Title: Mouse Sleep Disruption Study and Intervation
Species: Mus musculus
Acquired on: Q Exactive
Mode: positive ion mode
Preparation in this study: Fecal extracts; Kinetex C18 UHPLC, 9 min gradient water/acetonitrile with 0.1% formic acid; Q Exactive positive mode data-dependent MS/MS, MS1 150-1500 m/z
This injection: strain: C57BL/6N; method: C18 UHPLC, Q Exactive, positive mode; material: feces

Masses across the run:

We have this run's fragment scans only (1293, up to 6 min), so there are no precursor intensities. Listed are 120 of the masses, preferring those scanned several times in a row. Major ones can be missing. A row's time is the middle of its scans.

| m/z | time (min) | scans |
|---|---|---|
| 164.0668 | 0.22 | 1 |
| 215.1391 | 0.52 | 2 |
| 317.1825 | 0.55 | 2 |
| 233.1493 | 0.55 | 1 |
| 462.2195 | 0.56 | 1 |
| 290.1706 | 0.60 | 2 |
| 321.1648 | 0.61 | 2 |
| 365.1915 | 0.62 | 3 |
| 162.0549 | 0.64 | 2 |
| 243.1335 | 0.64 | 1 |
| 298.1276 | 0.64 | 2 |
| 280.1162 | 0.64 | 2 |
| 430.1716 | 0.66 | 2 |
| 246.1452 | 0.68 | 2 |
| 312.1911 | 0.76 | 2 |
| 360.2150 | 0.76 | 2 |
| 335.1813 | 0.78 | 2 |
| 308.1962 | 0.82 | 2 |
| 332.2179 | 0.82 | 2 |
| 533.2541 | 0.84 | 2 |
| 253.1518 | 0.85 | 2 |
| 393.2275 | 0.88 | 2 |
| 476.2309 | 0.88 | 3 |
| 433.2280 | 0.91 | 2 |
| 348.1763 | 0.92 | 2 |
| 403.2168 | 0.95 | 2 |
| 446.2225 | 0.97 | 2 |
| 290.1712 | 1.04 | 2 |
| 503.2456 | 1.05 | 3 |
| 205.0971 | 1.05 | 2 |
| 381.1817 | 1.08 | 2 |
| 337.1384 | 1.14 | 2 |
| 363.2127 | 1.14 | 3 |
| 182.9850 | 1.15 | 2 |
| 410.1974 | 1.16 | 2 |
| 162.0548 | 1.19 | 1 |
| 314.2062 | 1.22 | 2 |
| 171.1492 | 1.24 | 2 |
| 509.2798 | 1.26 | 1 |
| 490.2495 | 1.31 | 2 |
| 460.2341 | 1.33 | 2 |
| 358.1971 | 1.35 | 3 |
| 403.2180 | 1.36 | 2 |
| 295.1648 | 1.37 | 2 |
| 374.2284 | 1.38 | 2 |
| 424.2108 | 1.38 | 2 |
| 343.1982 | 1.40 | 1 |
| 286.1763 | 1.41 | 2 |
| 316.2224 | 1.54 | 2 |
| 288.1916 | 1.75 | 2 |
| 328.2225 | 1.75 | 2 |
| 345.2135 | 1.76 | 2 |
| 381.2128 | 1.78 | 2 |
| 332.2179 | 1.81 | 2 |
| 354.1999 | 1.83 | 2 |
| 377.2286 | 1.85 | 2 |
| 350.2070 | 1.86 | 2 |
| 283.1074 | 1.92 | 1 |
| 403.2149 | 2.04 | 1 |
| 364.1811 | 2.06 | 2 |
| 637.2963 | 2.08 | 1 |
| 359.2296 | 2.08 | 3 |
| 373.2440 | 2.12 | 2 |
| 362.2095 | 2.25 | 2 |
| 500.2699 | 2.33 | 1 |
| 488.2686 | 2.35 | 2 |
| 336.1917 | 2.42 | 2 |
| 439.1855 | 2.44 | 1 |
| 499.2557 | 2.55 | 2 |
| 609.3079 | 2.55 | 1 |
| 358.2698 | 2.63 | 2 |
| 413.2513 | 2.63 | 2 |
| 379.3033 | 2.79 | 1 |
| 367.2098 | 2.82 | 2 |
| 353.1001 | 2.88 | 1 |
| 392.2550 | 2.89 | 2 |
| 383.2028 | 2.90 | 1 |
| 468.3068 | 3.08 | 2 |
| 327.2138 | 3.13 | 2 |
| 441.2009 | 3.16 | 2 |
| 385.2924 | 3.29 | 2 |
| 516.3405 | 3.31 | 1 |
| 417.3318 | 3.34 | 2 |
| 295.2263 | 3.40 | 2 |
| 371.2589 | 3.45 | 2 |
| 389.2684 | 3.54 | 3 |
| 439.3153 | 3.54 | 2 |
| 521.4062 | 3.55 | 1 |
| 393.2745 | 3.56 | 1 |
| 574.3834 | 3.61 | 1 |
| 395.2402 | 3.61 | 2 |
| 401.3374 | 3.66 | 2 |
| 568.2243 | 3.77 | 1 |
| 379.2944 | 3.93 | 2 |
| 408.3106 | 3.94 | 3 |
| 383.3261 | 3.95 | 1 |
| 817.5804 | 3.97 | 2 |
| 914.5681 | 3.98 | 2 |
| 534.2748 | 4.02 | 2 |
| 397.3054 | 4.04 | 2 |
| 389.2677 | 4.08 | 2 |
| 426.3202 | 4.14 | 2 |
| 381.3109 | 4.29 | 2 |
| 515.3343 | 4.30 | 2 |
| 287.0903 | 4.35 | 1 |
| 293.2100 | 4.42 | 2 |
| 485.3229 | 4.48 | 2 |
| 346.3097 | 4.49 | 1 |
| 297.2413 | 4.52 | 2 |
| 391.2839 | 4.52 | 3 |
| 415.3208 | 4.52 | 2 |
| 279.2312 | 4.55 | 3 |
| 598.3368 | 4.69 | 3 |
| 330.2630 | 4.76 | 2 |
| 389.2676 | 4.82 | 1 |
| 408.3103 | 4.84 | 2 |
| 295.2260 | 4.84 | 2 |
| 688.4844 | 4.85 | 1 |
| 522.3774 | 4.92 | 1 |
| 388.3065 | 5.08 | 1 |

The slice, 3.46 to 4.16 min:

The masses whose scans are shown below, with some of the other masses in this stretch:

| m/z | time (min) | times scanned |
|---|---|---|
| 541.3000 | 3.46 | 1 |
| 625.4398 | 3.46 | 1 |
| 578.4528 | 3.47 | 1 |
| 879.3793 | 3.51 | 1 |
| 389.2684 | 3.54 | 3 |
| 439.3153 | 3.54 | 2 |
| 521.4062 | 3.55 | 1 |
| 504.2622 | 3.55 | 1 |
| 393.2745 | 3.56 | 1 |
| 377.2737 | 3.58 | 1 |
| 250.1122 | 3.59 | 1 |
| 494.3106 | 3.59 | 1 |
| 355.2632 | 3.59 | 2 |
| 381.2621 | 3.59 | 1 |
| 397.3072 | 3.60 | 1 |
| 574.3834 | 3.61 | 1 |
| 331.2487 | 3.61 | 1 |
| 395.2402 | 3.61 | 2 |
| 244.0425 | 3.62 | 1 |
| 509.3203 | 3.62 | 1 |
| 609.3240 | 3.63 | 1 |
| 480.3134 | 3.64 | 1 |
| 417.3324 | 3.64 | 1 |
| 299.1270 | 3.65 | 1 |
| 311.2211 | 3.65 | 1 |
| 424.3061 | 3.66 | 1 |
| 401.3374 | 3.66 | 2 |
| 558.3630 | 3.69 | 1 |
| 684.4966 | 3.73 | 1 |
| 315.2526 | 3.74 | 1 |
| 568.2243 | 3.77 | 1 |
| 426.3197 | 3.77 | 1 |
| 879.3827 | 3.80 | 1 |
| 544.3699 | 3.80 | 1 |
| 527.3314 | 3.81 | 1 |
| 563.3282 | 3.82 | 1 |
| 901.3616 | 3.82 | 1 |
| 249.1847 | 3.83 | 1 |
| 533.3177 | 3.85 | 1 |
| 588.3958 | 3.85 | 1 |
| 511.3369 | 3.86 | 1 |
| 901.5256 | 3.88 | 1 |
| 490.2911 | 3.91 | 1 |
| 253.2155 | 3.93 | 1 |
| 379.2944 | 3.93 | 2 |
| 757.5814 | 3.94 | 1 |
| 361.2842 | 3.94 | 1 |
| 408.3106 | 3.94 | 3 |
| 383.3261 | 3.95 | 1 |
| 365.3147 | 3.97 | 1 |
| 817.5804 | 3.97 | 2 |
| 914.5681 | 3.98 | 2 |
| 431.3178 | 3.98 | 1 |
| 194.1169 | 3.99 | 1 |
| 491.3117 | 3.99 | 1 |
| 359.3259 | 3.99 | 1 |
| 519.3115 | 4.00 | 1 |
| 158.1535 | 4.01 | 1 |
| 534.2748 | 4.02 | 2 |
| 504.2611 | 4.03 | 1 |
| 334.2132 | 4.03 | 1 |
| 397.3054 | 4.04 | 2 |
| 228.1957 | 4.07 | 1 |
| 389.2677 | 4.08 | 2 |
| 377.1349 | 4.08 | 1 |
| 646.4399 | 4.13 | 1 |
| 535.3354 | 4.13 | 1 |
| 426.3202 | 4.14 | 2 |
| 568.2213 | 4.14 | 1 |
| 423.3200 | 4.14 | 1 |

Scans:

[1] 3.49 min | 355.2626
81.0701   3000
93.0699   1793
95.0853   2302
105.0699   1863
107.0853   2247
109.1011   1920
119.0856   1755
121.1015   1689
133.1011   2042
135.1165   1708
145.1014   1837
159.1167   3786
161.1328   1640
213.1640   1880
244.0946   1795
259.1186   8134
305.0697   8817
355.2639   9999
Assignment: Best ion formula, uncertain: C24H35O2+. (p = 0.76).
Assigned peaks:
m/z 81.0701 C6H9+
m/z 93.0699 C7H9+
m/z 95.0853 C7H11+
m/z 105.0699 C8H9+
m/z 107.0853 C8H11+
m/z 109.1011 C8H13+
m/z 119.0856 C9H11+
m/z 121.1015 C9H13+
m/z 133.1011 C10H13+
m/z 135.1165 C10H15+
m/z 145.1014 C11H13+
m/z 159.1167 C12H15+
m/z 161.1328 C12H17+
m/z 213.1640 C16H21+
m/z 355.2639 C24H35O2+ precursor

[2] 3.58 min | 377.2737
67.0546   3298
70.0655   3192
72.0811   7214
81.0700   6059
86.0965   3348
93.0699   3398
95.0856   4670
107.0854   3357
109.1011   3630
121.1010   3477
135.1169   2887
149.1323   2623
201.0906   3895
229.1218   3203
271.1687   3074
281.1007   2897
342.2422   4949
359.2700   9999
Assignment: Fragments with one fitting formula: 149.1323 C11H17+, 135.1169 C10H15+, 121.1010 C9H13+, 109.1011 C8H13+, 107.0854 C8H11+, 95.0856 C7H11+, 93.0699 C7H9+, 86.0965 C5H12N+, 81.0700 C6H9+, 72.0811 C4H10N+, 70.0655 C4H8N+, 67.0546 C5H7+.

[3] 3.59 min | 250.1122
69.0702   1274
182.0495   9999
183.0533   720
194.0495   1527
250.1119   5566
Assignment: [M+H]+ of C11H15N5S; best candidate, uncertain: N-(3-methylbut-2-enyl)-2-methylsulfanyl-7H-purin-6-amine, CSc1nc(NCC=C(C)C)c2[nH]cnc2n1. (p = 0.62).
Assigned peaks:
m/z 69.0702 C5H9+
m/z 182.0495 C6H8N5S+ (loss of C5H8)
m/z 194.0495 C7H8N5S+ (loss of C4H8)
m/z 250.1119 C11H16N5S+ precursor
Possible structures for C11H15N5S [M+H]+ (probability):
0.62 N-(3-methylbut-2-enyl)-2-methylsulfanyl-7H-purin-6-amine, CSc1nc(NCC=C(C)C)c2[nH]cnc2n1
0.38 none of these

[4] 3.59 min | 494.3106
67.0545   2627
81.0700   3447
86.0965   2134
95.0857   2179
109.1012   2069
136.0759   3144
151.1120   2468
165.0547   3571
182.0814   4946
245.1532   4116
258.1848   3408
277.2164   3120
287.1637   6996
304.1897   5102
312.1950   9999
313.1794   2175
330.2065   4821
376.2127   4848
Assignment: Likely formula C27H43NO7 ([M+H]+, ion C27H44NO7+). (p = 0.87).
Assigned peaks:
m/z 67.0545 C5H7+
m/z 81.0700 C6H9+
m/z 86.0965 C5H12N+
m/z 95.0857 C7H11+
m/z 109.1012 C8H13+
m/z 136.0759 C8H10NO+
m/z 151.1120 C10H15O+
m/z 165.0547 C9H9O3+
m/z 182.0814 C9H12NO3+
m/z 245.1532 C16H21O2+
m/z 258.1848 C17H24NO+
m/z 277.2164 C18H29O2+
m/z 287.1637 C18H23O3+
m/z 304.1897 C18H26NO3+
m/z 312.1950 C17H28O5+•
m/z 330.2065 C20H28NO3+
m/z 376.2127 C21H30NO5+

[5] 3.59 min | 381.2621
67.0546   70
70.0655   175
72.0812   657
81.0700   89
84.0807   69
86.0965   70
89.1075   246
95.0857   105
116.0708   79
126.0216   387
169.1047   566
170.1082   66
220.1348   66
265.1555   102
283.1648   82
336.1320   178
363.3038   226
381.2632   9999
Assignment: Fragments with one fitting formula: 116.0708 C5H10NO2+, 95.0857 C7H11+, 89.1075 C4H13N2+, 86.0965 C5H12N+, 84.0807 C5H10N+, 81.0700 C6H9+, 72.0812 C4H10N+, 70.0655 C4H8N+, 67.0546 C5H7+.

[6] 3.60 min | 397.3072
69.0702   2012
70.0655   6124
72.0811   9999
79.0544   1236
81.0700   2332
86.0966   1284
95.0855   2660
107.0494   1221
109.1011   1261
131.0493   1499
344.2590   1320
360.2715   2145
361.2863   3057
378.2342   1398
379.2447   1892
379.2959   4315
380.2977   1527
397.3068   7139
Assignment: Likely formula C22H40N2O4 ([M+H]+, ion C22H41N2O4+). (p = 0.80).
Assigned peaks:
m/z 69.0702 C5H9+
m/z 70.0655 C4H8N+
m/z 72.0811 C4H10N+
m/z 79.0544 C6H7+
m/z 81.0700 C6H9+
m/z 86.0966 C5H12N+
m/z 95.0855 C7H11+
m/z 107.0494 C7H7O+
m/z 109.1011 C8H13+
m/z 131.0493 C9H7O+
m/z 344.2590 C22H34NO2+ (loss of 2 H2O + NH3)
m/z 361.2863 C22H37N2O2+ (loss of 2 H2O)
m/z 379.2959 C22H39N2O3+ (loss of H2O)
m/z 397.3068 C22H41N2O4+ precursor

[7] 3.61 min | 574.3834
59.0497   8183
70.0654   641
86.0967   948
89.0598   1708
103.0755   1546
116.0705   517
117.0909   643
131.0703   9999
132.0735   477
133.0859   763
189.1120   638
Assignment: Likely formula C26H52O12 ([M+NH4]+, ion C26H56NO12+). (p = 0.89).
Assigned peaks:
m/z 59.0497 C3H7O+
m/z 89.0598 C4H9O2+
m/z 103.0755 C5H11O2+
m/z 117.0909 C6H13O2+
m/z 131.0703 C6H11O3+
m/z 133.0859 C6H13O3+
m/z 189.1120 C9H17O4+
Possible structures (probability):
0.11 COCCOCCOCCOCCOCCOCCOCCOCCOCCOCCC(=O)OC(C)(C)C as [M+NH4]+
0.05 COCCOCCOCCOCCOCCOCCNCCOCCOCCOCCOCCOCCOC as [M+H]+
0.05 CCCCOCCOCCOCCOCCOCCOCCOCCOCCOCCOCCC(=O)OC as [M+NH4]+
0.79 none of these

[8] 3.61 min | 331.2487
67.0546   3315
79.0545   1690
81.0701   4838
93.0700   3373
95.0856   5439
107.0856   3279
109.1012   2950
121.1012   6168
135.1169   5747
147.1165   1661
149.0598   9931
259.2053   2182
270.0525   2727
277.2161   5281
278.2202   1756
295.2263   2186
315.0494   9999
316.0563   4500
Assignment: Likely formula C18H34O5 ([M+H]+, ion C18H35O5+). (p = 0.98).
Assigned peaks:
m/z 67.0546 C5H7+
m/z 79.0545 C6H7+
m/z 81.0701 C6H9+
m/z 93.0700 C7H9+
m/z 95.0856 C7H11+
m/z 107.0856 C8H11+
m/z 109.1012 C8H13+
m/z 121.1012 C9H13+
m/z 135.1169 C10H15+
m/z 147.1165 C11H15+
m/z 149.0598 C9H9O2+
m/z 259.2053 C18H27O+
m/z 277.2161 C18H29O2+ (loss of 3 H2O)
m/z 295.2263 C18H31O3+ (loss of 2 H2O)

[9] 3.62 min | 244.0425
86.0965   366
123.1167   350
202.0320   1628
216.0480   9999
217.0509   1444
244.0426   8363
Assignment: Likely formula C13H9NO2S ([M+H]+, ion C13H10NO2S+). (p = 0.72).
Assigned peaks:
m/z 202.0320 C11H8NOS+ (loss of C2H2O)
m/z 216.0480 C12H10NOS+ (loss of CO)
m/z 244.0426 C13H10NO2S+ precursor

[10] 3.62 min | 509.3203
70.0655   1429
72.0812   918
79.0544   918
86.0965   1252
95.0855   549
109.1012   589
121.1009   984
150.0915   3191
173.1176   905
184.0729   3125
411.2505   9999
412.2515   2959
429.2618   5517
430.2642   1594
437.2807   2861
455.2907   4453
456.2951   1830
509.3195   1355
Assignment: Precursor loses 3 H2O to 455.2907. Ranked ion formulas (unconfirmed): C27H45N2O7+ 0.62. If right, neutral C27H44N2O7, [M+H]+. Under C27H45N2O7+: peaks explained: 455.2907 C27H39N2O4+, 437.2807 C27H37N2O3+, 173.1176 C9H17O3+, 150.0915 C9H12NO+, 121.1009 C9H13+, 109.1012 C8H13+, 95.0855 C7H11+, 86.0965 C5H12N+, 79.0544 C6H7+, 72.0812 C4H10N+, 70.0655 C4H8N+.

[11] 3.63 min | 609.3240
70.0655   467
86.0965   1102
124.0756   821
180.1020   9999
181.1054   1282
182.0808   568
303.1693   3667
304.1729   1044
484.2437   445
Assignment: Best ion formula, uncertain: C33H45N4O7+. (p = 0.52).
Assigned peaks:
m/z 70.0655 C4H8N+
m/z 86.0965 C5H12N+
m/z 124.0756 C7H10NO+
m/z 180.1020 C10H14NO2+
m/z 182.0808 C9H12NO3+
m/z 303.1693 C17H23N2O3+
m/z 484.2437 C26H34N3O6+

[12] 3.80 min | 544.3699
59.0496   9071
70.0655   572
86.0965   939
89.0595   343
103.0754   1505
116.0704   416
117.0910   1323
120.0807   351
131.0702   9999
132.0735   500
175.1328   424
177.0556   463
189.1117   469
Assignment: Fragments with one fitting formula: 86.0965 C5H12N+, 70.0655 C4H8N+, 59.0496 C3H7O+. Ranked ion formulas (unconfirmed): C25H54NO11+ 0.15.

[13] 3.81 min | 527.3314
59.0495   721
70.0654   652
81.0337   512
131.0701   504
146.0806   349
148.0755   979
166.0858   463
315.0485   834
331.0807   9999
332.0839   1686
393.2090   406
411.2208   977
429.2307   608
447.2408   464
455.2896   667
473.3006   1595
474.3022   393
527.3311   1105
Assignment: Best ion formula, uncertain: C27H47N2O8+. This scan alone may not settle the call. Some main peaks are unassigned, so the spectrum may be mixed.

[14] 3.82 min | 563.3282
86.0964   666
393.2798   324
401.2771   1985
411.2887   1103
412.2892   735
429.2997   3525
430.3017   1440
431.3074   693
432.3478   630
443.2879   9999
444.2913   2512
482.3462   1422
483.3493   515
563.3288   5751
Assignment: Precursor loses C6H10O5 to 401.2771. Fragments with one fitting formula: 86.0964 C5H12N+.

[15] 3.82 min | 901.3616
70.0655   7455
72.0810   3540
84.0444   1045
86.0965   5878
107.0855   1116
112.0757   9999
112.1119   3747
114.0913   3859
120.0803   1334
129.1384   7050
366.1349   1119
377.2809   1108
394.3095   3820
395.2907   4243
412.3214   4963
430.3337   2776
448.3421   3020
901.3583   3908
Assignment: Likely formula C48H54N4O12 ([M+Na]+, ion C48H54N4NaO12+). Another ion of the same compound would help confirm this. (p = 0.77).
Assigned peaks:
m/z 70.0655 C4H8N+
m/z 72.0810 C4H10N+
m/z 84.0444 C4H6NO+
m/z 86.0965 C5H12N+
m/z 107.0855 C8H11+
m/z 112.0757 C6H10NO+
m/z 112.1119 C7H14N+
m/z 114.0913 C6H12NO+
m/z 120.0803 C8H10N+
m/z 129.1384 C7H17N2+
m/z 412.3214 C27H42NO2+
m/z 901.3583 C48H54N4NaO12+ precursor

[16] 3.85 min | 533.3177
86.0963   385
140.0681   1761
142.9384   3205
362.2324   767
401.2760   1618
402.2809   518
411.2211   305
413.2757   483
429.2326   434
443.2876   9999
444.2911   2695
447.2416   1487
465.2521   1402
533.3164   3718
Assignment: Best ion formula, uncertain: C27H46N2NaO7+. Another ion of the same compound would help confirm this. (p = 0.78).
Assigned peaks:
m/z 140.0681 C5H11NNaO2+
m/z 401.2760 C22H38N2NaO3+
m/z 413.2757 C23H38N2NaO3+
m/z 533.3164 C27H46N2NaO7+ precursor

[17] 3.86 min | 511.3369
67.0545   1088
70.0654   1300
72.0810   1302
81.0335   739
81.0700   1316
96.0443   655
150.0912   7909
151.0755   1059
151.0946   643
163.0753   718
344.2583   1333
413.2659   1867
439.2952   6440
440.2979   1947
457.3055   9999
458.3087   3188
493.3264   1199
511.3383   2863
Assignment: Likely formula C27H46N2O7 ([M+H]+, ion C27H47N2O7+). This scan alone may not settle the call. (p = 0.73).
Assigned peaks:
m/z 67.0545 C5H7+
m/z 70.0654 C4H8N+
m/z 72.0810 C4H10N+
m/z 81.0335 C5H5O+
m/z 81.0700 C6H9+
m/z 96.0443 C5H6NO+
m/z 150.0912 C9H12NO+
m/z 151.0755 C9H11O2+
m/z 163.0753 C10H11O2+
m/z 344.2583 C22H34NO2+
m/z 439.2952 C27H39N2O3+
m/z 457.3055 C27H41N2O4+ (loss of 3 H2O)
m/z 493.3264 C27H45N2O6+ (loss of H2O)
m/z 511.3383 C27H47N2O7+ precursor

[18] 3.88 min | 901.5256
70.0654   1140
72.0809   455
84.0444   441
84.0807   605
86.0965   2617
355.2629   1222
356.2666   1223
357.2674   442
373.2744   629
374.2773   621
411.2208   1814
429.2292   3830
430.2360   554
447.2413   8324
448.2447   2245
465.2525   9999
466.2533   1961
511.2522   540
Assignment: Fragments with one fitting formula: 86.0965 C5H12N+, 84.0807 C5H10N+, 70.0654 C4H8N+.

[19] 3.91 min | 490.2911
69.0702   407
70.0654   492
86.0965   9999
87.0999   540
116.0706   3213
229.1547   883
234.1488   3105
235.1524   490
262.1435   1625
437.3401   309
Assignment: Likely formula C26H39N3O6 ([M+H]+, ion C26H40N3O6+). (p = 0.85). Likely class: Carboxylic acids and derivatives.
Assigned peaks:
m/z 69.0702 C5H9+
m/z 70.0654 C4H8N+
m/z 86.0965 C5H12N+
m/z 116.0706 C5H10NO2+
m/z 229.1547 C11H21N2O3+
m/z 234.1488 C14H20NO2+
m/z 262.1435 C15H20NO3+

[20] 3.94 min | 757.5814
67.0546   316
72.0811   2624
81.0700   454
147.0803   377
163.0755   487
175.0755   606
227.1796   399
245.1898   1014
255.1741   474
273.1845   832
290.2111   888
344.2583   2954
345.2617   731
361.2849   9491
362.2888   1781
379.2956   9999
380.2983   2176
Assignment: Best ion formula, uncertain: C44H77N4O6+. (p = 0.58).
Assigned peaks:
m/z 72.0811 C4H10N+
m/z 81.0700 C6H9+
m/z 163.0755 C10H11O2+
m/z 175.0755 C11H11O2+
m/z 245.1898 C17H25O+
m/z 255.1741 C18H23O+
m/z 273.1845 C18H25O2+
m/z 290.2111 C18H28NO2+
m/z 344.2583 C22H34NO2+
m/z 361.2849 C22H37N2O2+
m/z 379.2956 C22H39N2O3+

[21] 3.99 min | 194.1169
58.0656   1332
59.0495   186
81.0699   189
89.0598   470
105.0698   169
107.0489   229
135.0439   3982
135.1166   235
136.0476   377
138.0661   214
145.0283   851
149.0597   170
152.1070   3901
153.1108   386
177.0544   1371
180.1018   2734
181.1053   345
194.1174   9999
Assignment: Best ion formula, uncertain: C11H16NO2+. (p = 0.74).
Assigned peaks:
m/z 58.0656 C3H8N+
m/z 59.0495 C3H7O+
m/z 81.0699 C6H9+
m/z 105.0698 C8H9+ (loss of C3H7NO2)
m/z 107.0489 C7H7O+ (loss of C4H9NO)
m/z 135.0439 C8H7O2+ (loss of C3H9N)
m/z 135.1166 C10H15+ (loss of CHNO2)
m/z 149.0597 C9H9O2+ (loss of C2H7N)
m/z 152.1070 C9H14NO+ (loss of C2H2O)
m/z 180.1018 C10H14NO2+ (loss of CH2)
m/z 194.1174 C11H16NO2+ precursor

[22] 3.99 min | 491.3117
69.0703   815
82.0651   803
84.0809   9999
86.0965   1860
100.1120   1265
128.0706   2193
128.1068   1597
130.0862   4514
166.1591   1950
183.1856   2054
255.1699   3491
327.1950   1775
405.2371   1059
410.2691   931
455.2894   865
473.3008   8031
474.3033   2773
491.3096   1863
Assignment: Best ion formula, uncertain: C27H43N2O6+. (p = 0.77).
Assigned peaks:
m/z 69.0703 C5H9+
m/z 82.0651 C5H8N+
m/z 84.0809 C5H10N+
m/z 86.0965 C5H12N+
m/z 100.1120 C6H14N+
m/z 128.0706 C6H10NO2+
m/z 128.1068 C7H14NO+
m/z 130.0862 C6H12NO2+
m/z 166.1591 C11H20N+
m/z 183.1856 C11H23N2+
m/z 255.1699 C13H23N2O3+
m/z 327.1950 C21H27O3+
m/z 405.2371 C22H33N2O5+ (loss of C5H10O)
m/z 410.2691 C26H36NO3+
m/z 455.2894 C27H39N2O4+ (loss of 2 H2O)
m/z 473.3008 C27H41N2O5+ (loss of H2O)
m/z 491.3096 C27H43N2O6+ precursor

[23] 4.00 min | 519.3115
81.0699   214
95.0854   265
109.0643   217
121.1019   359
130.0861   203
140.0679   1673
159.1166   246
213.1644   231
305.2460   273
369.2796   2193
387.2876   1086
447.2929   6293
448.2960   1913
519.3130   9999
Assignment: Likely formula C24H48O10 ([M+Na]+, ion C24H48NaO10+). Another ion of the same compound would help confirm this. (p = 0.76).
Assigned peaks:
m/z 95.0854 C7H11+
m/z 121.1019 C9H13+
m/z 305.2460 C18H34NaO2+
m/z 519.3130 C24H48NaO10+ precursor

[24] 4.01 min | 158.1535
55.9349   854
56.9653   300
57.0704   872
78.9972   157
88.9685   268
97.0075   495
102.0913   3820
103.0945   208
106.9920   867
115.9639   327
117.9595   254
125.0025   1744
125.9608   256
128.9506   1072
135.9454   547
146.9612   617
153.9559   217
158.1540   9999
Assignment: Likely formula C9H19NO ([M+H]+, ion C9H20NO+).

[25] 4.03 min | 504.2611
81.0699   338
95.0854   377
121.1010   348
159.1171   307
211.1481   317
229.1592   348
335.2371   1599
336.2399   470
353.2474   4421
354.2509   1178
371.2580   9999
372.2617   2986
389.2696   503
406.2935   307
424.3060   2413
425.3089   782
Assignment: Best ion formula, uncertain: C24H42NO8S+.

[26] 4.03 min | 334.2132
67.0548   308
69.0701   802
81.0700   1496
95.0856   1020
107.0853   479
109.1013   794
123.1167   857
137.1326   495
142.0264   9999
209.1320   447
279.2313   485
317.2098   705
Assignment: Best ion formula, uncertain: C18H28N3O3+. The call may need more than this one scan. Some main peaks are unassigned, so the spectrum may be mixed.

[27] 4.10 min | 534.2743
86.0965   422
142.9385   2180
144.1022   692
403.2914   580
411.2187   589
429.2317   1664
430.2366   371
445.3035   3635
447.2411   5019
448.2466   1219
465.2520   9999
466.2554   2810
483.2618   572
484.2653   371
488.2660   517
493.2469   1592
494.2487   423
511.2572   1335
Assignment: Fragments with one fitting formula: 144.1022 C7H14NO2+. Ranked ion formulas (unconfirmed): C25H44NO9S+ 0.08.

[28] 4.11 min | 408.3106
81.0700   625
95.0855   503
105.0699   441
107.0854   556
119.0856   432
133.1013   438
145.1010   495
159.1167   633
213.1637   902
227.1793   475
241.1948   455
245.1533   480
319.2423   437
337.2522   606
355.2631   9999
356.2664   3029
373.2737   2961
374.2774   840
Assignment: Tentatively 7alpha-hydroxy-3-oxo-5beta-cholan-24-oate, CC(CCC(=O)O)C1CCC2C3C(O)CC4CC(=O)CCC4(C)C3CCC12C or a related isomer (C24H38O4, [M+NH4]+). (p = 0.69). Likely class: Steroids and steroid derivatives.
Assigned peaks:
m/z 81.0700 C6H9+
m/z 95.0855 C7H11+
m/z 105.0699 C8H9+
m/z 107.0854 C8H11+
m/z 119.0856 C9H11+
m/z 133.1013 C10H13+
m/z 145.1010 C11H13+
m/z 159.1167 C12H15+
m/z 213.1637 C16H21+
m/z 319.2423 C24H31+
m/z 337.2522 C24H33O+
m/z 355.2631 C24H35O2+ (loss of 2 H2O + NH3)
m/z 373.2737 C24H37O3+ (loss of H2O + NH3)

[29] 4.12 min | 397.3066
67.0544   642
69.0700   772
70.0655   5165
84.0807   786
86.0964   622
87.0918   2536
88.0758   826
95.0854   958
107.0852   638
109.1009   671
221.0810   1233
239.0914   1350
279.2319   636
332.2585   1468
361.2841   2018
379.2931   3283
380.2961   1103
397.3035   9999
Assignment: Best ion formula, uncertain: C22H41N2O4+. (p = 0.73).
Assigned peaks:
m/z 67.0544 C5H7+
m/z 69.0700 C5H9+
m/z 70.0655 C4H8N+
m/z 84.0807 C5H10N+
m/z 86.0964 C5H12N+
m/z 87.0918 C4H11N2+
m/z 88.0758 C4H10NO+
m/z 95.0854 C7H11+
m/z 107.0852 C8H11+
m/z 109.1009 C8H13+
m/z 279.2319 C18H31O2+
m/z 332.2585 C21H34NO2+
m/z 361.2841 C22H37N2O2+ (loss of 2 H2O)
m/z 379.2931 C22H39N2O3+ (loss of H2O)
m/z 397.3035 C22H41N2O4+ precursor

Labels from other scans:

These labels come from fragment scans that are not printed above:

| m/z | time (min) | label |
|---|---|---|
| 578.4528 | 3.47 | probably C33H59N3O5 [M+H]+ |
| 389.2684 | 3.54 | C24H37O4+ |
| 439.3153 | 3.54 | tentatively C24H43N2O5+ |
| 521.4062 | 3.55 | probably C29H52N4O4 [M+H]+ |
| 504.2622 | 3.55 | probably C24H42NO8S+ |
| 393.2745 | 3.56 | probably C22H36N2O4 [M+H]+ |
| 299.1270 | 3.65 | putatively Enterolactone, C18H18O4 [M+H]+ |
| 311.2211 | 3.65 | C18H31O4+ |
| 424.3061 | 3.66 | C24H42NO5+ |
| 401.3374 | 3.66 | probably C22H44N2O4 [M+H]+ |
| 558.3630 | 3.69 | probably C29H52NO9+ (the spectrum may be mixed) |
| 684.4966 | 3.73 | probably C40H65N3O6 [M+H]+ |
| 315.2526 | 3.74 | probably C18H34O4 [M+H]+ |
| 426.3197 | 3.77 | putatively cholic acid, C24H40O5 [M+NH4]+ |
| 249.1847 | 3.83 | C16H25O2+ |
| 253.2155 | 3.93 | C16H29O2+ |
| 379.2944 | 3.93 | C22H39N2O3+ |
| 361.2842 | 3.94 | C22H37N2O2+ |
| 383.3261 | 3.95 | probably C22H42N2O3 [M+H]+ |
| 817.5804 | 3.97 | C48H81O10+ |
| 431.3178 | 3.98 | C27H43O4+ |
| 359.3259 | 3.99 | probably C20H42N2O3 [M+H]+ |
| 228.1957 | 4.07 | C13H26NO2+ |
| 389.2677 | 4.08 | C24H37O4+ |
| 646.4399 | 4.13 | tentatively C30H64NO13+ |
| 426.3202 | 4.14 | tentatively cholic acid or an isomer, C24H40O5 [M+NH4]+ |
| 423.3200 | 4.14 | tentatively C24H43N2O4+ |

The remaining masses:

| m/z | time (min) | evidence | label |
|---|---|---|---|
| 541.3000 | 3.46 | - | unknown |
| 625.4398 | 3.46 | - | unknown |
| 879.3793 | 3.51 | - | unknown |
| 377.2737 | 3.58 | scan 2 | unknown |
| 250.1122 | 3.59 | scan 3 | tentatively N-(3-methylbut-2-enyl)-2-methylsulfanyl-7H-purin-6-amine, C11H15N5S [M+H]+ |
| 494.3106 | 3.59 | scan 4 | probably C27H43NO7 [M+H]+ |
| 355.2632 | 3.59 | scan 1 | tentatively C24H35O2+ |
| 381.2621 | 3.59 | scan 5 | unknown |
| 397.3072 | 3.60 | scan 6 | probably C22H40N2O4 [M+H]+ |
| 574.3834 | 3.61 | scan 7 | probably C26H52O12 [M+NH4]+, in a PEG-type series, so probably a contaminant |
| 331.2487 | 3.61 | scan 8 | probably C18H34O5 [M+H]+ |
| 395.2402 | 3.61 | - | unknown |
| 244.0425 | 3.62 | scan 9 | probably C13H9NO2S [M+H]+ |
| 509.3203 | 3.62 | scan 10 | unknown |
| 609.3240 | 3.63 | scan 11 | tentatively C33H45N4O7+ |
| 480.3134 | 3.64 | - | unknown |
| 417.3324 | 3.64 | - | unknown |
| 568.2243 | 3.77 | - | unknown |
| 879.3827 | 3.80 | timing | probably [M+H]+ of the molecule that gives 901.3616 (C48H54N4O12) |
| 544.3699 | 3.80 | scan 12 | unknown |
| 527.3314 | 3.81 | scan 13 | tentatively C27H47N2O8+ (the spectrum may be mixed) |
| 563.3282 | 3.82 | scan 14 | unknown |
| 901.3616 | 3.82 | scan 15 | probably C48H54N4O12 [M+Na]+ |
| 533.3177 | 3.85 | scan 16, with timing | probably [M+Na]+ of the molecule that gives 511.3369 (C27H46N2O7) |
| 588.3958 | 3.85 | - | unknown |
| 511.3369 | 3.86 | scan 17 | probably C27H46N2O7 [M+H]+ |
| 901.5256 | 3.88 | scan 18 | unknown |
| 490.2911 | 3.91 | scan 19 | probably C26H39N3O6 [M+H]+ |
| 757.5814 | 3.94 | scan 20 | tentatively C44H77N4O6+ |
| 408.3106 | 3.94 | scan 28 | tentatively 7alpha-hydroxy-3-oxo-5beta-cholan-24-oate or an isomer, C24H38O4 [M+NH4]+ |
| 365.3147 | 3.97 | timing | probably [M+H-H2O]+ of the molecule that gives 383.3261 (C22H42N2O3) |
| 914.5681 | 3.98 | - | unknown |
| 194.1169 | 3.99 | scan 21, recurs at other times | tentatively C11H16NO2+ (perhaps background, or a peak's tail) |
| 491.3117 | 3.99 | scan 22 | tentatively C27H43N2O6+ |
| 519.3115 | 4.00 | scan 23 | probably C24H48O10 [M+Na]+ |
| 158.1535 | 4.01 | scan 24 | probably C9H19NO [M+H]+ |
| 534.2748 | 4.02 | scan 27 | unknown |
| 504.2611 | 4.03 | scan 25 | tentatively C24H42NO8S+ |
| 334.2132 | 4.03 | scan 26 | tentatively C18H28N3O3+ (the spectrum may be mixed) |
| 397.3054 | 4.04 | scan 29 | tentatively C22H41N2O4+ |
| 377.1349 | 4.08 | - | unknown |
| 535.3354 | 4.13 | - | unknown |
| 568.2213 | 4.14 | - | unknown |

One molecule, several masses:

- At 3.82 min, 2 masses probably come from one molecule, C48H54N4O12: 901.3616 [M+Na]+ and 879.3827 [M+H]+.
- At 3.86 min, 2 masses probably come from one molecule, C27H46N2O7: 511.3369 [M+H]+ and 533.3177 [M+Na]+.
- At 3.95 min, 2 masses probably come from one molecule, C22H42N2O3: 383.3261 [M+H]+ and 365.3147 [M+H-H2O]+.